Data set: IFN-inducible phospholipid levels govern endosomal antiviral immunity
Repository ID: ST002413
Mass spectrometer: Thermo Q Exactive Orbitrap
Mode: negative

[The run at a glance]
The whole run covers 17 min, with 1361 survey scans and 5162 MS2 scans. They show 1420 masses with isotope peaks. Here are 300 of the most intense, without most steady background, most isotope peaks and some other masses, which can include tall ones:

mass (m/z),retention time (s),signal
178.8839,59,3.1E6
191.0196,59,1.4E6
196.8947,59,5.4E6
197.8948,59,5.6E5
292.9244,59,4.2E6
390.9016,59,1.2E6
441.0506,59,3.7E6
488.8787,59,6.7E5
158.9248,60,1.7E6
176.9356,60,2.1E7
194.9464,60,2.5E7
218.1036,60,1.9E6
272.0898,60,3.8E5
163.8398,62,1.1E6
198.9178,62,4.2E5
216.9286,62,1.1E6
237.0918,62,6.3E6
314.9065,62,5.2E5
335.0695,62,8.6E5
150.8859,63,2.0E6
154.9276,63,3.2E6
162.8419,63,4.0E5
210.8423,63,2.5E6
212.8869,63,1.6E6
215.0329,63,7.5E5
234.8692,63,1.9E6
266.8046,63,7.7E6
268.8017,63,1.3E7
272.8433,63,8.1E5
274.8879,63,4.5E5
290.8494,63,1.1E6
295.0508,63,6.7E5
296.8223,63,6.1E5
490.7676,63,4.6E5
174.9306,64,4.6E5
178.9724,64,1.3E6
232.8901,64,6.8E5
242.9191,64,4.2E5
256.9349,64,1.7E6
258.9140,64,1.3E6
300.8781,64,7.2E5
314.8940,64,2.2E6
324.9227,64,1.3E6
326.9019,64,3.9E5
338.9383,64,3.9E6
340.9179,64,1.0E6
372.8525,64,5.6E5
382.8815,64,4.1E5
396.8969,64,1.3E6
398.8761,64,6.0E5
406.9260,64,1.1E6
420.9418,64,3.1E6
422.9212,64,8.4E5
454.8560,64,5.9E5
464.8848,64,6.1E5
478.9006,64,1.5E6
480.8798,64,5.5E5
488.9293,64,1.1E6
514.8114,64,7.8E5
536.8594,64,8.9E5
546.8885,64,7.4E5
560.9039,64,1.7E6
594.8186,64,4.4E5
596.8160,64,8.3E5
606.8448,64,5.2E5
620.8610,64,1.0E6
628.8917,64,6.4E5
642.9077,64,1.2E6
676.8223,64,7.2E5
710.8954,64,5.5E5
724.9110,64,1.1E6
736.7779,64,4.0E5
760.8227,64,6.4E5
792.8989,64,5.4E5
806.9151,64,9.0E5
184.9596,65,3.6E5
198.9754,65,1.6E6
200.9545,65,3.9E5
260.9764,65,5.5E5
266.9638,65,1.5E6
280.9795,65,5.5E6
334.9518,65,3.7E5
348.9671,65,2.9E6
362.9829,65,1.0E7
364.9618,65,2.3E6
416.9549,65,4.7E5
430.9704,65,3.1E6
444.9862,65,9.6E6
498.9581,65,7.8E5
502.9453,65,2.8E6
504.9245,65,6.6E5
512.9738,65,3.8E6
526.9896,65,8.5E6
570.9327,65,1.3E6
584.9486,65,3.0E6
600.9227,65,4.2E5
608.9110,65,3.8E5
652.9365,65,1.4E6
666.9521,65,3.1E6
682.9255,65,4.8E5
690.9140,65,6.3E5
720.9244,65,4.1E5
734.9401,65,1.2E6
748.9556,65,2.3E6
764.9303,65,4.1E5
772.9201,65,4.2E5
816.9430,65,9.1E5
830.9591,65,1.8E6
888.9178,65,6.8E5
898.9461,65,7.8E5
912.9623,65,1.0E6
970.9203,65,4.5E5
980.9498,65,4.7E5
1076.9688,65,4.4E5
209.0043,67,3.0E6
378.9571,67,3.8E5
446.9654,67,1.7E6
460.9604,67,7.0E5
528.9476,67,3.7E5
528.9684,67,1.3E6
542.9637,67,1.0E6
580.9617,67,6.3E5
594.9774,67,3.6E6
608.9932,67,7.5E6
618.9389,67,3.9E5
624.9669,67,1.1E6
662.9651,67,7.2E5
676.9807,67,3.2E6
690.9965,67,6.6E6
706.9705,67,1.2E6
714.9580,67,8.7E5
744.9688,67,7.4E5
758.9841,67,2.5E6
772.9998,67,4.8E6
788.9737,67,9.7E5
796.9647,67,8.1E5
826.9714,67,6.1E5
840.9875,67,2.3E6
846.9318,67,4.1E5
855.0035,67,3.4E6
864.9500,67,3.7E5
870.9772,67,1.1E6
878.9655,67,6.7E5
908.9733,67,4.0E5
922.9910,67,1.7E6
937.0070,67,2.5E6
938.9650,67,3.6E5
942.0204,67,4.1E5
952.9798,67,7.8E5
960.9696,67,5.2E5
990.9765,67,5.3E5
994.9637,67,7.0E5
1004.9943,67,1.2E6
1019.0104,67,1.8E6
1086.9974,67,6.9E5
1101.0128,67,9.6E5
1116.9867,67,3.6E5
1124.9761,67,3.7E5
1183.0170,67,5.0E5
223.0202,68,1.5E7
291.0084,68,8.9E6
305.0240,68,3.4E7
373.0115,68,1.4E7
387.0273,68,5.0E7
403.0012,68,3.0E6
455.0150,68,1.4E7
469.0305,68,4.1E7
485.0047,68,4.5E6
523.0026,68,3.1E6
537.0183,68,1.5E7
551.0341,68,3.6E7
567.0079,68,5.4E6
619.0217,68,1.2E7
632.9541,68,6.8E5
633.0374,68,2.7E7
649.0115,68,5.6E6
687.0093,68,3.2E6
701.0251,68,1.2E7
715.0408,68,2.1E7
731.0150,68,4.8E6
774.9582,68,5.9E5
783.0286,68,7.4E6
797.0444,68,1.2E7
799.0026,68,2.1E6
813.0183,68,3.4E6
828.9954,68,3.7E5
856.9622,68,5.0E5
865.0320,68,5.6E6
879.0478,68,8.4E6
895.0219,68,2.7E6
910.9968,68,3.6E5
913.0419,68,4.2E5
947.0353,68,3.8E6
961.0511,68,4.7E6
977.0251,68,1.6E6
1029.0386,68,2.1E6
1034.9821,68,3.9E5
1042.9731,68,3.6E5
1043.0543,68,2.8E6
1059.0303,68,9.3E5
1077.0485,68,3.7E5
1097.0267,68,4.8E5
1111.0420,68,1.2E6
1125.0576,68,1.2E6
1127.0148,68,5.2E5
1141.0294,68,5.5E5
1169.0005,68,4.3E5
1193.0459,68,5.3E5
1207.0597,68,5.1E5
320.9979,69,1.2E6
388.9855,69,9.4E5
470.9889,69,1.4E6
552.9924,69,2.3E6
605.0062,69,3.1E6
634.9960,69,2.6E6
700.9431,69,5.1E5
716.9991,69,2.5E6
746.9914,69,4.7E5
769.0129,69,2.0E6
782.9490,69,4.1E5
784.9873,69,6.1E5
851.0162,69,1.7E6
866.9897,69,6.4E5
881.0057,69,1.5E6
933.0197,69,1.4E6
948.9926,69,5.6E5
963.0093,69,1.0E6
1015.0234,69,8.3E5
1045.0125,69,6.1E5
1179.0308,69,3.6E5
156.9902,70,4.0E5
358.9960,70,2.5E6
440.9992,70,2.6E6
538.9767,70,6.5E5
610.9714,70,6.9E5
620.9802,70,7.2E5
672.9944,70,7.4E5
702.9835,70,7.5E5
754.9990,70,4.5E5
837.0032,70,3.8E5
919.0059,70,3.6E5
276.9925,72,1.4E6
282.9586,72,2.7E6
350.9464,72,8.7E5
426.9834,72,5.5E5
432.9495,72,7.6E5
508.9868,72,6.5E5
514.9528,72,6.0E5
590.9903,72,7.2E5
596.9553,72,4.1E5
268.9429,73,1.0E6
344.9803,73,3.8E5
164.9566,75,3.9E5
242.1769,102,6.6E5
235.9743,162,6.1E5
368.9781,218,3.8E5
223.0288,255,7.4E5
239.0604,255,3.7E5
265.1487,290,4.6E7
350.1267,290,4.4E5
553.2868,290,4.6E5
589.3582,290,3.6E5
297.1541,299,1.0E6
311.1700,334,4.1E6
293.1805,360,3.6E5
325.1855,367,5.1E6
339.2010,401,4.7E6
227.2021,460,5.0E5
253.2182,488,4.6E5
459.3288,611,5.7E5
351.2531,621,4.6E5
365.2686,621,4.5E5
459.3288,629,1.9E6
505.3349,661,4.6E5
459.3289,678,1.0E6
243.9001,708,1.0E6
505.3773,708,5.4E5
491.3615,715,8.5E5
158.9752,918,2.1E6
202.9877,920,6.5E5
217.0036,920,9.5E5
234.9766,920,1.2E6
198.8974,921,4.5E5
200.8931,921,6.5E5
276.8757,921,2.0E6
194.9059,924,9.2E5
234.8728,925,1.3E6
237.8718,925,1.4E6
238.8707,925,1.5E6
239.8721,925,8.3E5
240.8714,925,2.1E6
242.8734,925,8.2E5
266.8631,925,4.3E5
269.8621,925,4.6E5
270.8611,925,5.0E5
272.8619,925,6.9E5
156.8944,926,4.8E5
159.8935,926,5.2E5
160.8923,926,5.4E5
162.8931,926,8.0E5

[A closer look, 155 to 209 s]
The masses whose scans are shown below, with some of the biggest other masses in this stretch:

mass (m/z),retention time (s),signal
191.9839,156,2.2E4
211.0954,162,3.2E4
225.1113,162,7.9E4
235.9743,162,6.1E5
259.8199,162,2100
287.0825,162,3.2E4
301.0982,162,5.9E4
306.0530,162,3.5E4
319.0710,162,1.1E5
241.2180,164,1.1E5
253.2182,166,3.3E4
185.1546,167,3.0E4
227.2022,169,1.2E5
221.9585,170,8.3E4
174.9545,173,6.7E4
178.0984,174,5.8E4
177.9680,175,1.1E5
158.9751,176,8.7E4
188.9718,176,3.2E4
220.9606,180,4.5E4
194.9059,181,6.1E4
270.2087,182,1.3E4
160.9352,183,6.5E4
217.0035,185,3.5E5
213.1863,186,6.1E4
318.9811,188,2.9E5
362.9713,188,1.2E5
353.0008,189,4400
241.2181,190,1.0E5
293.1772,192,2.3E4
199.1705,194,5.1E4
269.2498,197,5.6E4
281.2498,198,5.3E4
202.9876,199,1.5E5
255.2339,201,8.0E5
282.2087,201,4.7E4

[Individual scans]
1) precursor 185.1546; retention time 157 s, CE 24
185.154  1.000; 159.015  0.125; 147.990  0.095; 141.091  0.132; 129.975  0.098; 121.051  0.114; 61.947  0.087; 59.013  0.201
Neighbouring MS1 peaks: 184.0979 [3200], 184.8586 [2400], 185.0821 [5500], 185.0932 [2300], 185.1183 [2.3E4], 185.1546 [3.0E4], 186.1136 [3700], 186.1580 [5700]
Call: The ion is C11H21O2-. This scan alone may not settle the call. The spectrum may be mixed.

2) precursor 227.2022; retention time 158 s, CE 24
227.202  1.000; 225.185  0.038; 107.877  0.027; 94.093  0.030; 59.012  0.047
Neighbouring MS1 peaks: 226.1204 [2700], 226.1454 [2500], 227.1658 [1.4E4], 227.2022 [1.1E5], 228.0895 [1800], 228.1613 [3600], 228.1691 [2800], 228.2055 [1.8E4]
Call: Tentative composition C14H27O2-.

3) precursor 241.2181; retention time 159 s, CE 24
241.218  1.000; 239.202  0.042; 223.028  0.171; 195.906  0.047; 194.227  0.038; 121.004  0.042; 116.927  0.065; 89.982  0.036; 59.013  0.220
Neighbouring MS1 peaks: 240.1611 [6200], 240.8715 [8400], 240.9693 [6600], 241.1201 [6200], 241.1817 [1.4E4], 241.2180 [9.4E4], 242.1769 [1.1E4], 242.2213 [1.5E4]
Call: Tentative composition C15H29O2-. This scan alone may not settle the call.

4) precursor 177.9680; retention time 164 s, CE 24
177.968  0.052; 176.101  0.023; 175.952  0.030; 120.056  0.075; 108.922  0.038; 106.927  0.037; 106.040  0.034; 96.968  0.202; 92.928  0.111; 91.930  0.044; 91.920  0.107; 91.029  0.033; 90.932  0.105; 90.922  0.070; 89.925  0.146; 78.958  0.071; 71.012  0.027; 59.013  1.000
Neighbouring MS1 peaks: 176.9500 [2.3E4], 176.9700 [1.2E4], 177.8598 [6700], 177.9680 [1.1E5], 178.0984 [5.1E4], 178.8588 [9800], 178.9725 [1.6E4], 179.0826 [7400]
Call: Likely inorganic or metal-containing ion.

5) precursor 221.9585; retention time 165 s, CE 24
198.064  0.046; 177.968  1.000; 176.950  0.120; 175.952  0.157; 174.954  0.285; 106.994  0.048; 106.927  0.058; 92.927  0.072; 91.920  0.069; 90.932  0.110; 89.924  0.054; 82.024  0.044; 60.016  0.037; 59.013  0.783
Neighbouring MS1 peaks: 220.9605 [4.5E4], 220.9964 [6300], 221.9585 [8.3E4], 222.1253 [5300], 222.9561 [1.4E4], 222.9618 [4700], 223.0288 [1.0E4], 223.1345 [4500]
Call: Likely inorganic or metal-containing ion.

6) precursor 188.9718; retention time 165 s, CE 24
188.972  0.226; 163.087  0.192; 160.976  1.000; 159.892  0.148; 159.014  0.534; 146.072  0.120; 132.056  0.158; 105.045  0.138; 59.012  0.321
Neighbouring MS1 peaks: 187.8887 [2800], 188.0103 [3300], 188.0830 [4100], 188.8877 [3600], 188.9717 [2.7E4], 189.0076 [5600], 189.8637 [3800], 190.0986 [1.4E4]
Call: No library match. No confident formula. Precursor loses CO to 160.976.

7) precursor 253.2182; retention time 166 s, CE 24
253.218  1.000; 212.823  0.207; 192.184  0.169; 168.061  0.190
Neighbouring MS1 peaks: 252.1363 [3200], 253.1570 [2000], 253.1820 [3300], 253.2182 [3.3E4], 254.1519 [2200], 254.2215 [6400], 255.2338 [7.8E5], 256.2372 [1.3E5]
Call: Tentative composition C16H29O2-. This scan alone may not settle the call.

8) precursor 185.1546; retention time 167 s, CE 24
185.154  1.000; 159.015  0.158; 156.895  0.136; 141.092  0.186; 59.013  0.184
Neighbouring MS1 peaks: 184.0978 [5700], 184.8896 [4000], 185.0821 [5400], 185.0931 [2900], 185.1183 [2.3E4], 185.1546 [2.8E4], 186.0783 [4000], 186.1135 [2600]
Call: The ion is C11H21O2-. This scan alone may not settle the call. The spectrum may be mixed.
Fragment ions: m/z 59.013 C2H3O2- loss of C9H18 | m/z 141.092 C8H13O2- loss of C3H8 | m/z 185.154 precursor
Ranked candidates for C11H22O2 [M-H]-: 0.11 undec-1-ene-1,11-diol, OC=CCCCCCCCCCO | 0.89 not listed

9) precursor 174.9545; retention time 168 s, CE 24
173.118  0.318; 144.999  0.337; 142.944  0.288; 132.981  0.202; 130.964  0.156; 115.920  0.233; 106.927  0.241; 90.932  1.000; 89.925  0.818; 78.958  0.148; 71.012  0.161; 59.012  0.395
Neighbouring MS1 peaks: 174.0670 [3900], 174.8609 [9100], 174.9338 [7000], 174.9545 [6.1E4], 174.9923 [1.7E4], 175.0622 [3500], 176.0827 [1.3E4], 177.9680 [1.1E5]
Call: Likely inorganic or metal-containing ion.

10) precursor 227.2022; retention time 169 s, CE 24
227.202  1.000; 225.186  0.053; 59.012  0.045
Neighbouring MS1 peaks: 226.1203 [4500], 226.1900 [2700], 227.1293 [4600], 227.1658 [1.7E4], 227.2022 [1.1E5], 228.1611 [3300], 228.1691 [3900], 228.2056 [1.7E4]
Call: Tentative composition C14H27O2-.

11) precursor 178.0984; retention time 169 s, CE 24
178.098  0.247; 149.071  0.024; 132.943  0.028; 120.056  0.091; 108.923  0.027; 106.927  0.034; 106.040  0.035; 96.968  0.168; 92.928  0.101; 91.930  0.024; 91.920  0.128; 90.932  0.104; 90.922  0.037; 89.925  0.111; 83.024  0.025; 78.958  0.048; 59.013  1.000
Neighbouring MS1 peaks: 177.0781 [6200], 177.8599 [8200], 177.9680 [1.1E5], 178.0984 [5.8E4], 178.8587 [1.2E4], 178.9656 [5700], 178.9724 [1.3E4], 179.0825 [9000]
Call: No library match. Tentative formulas, best first: C9H12N3O-, score 0.52. Top candidate: [M-H]- of C9H13N3O. The spectrum may be mixed.

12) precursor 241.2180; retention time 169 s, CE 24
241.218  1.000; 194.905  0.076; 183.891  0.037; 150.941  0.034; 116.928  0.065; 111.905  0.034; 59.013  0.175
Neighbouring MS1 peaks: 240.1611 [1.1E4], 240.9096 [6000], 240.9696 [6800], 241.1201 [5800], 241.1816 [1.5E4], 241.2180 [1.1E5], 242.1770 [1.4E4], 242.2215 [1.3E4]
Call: Tentative composition C15H29O2-. This scan alone may not settle the call.

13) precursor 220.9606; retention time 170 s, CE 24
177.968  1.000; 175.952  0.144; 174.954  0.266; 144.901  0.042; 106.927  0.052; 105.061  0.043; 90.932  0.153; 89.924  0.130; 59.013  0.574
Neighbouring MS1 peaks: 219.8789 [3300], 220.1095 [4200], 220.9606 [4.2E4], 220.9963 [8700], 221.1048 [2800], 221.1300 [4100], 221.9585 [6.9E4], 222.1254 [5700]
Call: Likely inorganic or metal-containing ion.

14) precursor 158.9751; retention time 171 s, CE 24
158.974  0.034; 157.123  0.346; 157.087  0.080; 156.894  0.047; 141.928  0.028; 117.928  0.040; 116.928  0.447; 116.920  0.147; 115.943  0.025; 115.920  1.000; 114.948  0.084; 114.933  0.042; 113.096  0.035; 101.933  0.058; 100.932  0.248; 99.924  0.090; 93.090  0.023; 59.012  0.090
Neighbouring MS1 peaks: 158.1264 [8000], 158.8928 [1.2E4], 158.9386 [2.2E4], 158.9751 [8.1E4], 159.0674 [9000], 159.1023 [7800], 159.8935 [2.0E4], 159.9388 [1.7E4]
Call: Likely inorganic or metal-containing ion.

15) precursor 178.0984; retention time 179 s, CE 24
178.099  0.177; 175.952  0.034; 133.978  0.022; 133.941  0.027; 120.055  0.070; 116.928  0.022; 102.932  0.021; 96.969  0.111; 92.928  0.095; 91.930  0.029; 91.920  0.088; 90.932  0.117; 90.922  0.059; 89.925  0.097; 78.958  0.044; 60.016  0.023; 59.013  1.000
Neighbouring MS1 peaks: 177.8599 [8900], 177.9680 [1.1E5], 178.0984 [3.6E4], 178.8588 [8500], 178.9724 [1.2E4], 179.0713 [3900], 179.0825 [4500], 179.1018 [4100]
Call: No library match. Tentative formulas, best first: C9H12N3O-, score 0.19. The spectrum may be mixed.

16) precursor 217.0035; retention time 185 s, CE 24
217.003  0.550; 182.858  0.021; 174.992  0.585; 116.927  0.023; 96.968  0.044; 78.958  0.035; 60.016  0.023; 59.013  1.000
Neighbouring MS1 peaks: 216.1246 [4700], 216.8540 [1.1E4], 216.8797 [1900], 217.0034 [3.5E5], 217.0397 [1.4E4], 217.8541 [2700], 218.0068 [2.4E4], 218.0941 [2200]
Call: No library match. Tentative formulas, best first: C4H11O6P2-, score 0.75. Top candidate: [M-H]- of C4H12O6P2. Under C4H11O6P2-: assigned ions: 174.992 C2H9O5P2-, 59.013 C2H3O2-. Precursor loses C2H2O to 174.992.

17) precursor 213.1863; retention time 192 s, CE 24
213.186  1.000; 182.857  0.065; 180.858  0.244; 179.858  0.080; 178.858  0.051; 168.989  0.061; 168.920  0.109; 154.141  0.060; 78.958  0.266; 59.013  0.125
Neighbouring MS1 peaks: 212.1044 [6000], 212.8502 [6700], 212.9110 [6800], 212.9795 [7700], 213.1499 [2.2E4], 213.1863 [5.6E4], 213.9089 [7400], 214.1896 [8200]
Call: Tentative composition C13H25O2-. This scan alone may not settle the call. The spectrum may be mixed.

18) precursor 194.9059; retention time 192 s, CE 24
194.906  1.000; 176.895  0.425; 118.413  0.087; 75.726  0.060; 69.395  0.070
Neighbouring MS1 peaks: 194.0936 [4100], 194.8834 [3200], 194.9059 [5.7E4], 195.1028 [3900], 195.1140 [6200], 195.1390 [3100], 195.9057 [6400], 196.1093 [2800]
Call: Likely inorganic or metal-containing ion. This scan alone may not settle the call.

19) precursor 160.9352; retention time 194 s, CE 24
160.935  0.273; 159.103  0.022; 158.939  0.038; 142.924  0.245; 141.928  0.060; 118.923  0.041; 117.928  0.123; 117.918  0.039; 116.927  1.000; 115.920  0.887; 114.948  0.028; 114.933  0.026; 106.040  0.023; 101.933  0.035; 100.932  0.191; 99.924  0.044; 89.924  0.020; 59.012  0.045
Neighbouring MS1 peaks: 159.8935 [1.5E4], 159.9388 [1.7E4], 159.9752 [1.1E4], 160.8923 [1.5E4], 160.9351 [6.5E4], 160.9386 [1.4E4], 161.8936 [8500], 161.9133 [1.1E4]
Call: Likely inorganic or metal-containing ion.

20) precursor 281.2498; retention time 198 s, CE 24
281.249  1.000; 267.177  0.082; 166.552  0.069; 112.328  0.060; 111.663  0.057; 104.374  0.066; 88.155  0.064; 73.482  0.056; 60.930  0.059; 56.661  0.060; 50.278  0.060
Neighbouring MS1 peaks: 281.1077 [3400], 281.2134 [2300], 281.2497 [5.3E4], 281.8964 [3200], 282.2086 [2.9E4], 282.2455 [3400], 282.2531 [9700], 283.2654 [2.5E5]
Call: The ion is C18H33O2-. This scan alone may not settle the call.

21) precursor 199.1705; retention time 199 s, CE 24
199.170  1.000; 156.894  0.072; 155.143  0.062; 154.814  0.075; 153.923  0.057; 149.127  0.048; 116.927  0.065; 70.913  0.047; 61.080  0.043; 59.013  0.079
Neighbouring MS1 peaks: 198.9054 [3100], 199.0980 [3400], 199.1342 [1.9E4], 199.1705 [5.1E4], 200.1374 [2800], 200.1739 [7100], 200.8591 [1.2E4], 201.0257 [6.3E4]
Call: Likely formula C12H24O2 ([M-H]-, ion C12H23O2-).

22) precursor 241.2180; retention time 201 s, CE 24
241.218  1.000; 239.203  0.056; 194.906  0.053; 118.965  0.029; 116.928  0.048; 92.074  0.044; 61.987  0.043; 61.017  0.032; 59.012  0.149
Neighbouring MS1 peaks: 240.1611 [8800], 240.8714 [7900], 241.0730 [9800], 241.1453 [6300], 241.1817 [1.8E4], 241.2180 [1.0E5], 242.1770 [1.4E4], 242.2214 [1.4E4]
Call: Tentative composition C15H29O2-. This scan alone may not settle the call.

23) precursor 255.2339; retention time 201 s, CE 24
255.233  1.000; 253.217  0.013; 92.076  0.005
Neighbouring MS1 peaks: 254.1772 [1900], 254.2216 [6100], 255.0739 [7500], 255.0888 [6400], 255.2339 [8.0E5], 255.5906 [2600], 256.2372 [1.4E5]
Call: Likely formula C16H32O2 ([M-H]-, ion C16H31O2-).

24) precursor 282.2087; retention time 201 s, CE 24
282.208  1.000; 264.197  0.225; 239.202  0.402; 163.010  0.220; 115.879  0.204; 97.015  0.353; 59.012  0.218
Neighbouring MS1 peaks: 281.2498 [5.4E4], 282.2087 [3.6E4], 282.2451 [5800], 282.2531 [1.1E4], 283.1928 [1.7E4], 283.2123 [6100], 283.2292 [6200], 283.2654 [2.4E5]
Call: The ion is C16H28NO3-.

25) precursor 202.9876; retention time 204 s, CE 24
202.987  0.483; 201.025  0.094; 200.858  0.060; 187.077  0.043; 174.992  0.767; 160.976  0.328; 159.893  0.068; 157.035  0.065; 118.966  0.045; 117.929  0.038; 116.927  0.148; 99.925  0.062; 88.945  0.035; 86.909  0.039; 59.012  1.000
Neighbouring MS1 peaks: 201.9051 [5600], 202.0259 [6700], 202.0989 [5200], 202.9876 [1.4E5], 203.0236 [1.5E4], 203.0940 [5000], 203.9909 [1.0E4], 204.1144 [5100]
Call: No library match. Tentative formulas, best first: C3H9O6P2-, score 0.60. Top candidate: [M-H]- of C3H10O6P2. Under C3H9O6P2-: peaks explained: 174.992 C2H9O5P2-, 160.976 CH7O5P2-, 59.012 C2H3O2-. Precursor loses CO to 174.992, C2H2O to 160.976.

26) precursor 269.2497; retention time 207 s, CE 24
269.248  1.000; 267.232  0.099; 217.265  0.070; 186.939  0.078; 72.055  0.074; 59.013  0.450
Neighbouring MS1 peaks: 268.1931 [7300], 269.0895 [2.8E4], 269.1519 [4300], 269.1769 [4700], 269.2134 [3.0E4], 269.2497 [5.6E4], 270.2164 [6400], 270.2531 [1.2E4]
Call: Likely formula C17H34O2 ([M-H]-, ion C17H33O2-).
Fragment ions: m/z 59.013 C2H3O2- | m/z 269.248 precursor
Ranked candidates for C17H34O2 [M-H]-: 0.11 17-hydroxyheptadecanal, O=CCCCCCCCCCCCCCCCCO | 0.06 heptadec-4-ene-1,2-diol, CCCCCCCCCCCCC=CCC(O)CO | 0.83 not listed

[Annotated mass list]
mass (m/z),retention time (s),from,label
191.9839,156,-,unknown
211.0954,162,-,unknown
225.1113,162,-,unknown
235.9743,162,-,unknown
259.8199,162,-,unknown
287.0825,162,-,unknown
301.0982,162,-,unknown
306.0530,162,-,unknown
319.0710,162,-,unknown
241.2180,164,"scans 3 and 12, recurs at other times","tentatively C15H29O2- (perhaps background, or a peak's tail)"
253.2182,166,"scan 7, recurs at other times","tentatively C16H29O2- (perhaps background, or a peak's tail)"
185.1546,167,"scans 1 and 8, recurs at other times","probably C11H21O2- (the spectrum may be mixed) (perhaps background, or a peak's tail)"
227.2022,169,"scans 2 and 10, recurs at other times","tentatively C14H27O2- (perhaps background, or a peak's tail)"
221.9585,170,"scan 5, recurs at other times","probably an inorganic or metal-containing ion (perhaps background, or a peak's tail)"
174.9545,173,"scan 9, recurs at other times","probably an inorganic or metal-containing ion (perhaps background, or a peak's tail)"
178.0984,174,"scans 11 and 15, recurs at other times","unknown (perhaps background, or a peak's tail)"
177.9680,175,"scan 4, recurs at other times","probably an inorganic or metal-containing ion (perhaps background, or a peak's tail)"
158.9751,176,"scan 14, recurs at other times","probably an inorganic or metal-containing ion (perhaps background, or a peak's tail)"
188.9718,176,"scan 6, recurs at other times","unknown (perhaps background, or a peak's tail)"
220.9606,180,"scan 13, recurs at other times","probably an inorganic or metal-containing ion (perhaps background, or a peak's tail)"
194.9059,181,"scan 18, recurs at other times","probably an inorganic or metal-containing ion (perhaps background, or a peak's tail)"
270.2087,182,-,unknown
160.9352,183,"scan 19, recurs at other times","probably an inorganic or metal-containing ion (perhaps background, or a peak's tail)"
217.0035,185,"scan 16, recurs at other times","unknown (perhaps background, or a peak's tail)"
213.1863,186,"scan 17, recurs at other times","tentatively C13H25O2- (the spectrum may be mixed) (perhaps background, or a peak's tail)"
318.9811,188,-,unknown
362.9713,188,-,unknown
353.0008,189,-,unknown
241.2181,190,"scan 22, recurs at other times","tentatively C15H29O2- (perhaps background, or a peak's tail)"
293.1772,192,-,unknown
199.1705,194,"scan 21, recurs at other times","probably C12H24O2 [M-H]- (perhaps background, or a peak's tail)"
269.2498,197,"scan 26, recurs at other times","probably C17H34O2 [M-H]- (perhaps background, or a peak's tail)"
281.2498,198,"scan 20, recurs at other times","probably C18H33O2- (perhaps background, or a peak's tail)"
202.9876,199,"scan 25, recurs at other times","unknown (perhaps background, or a peak's tail)"
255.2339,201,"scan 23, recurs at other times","probably C16H32O2 [M-H]- (perhaps background, or a peak's tail)"
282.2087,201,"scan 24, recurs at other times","probably C16H28NO3- (perhaps background, or a peak's tail)"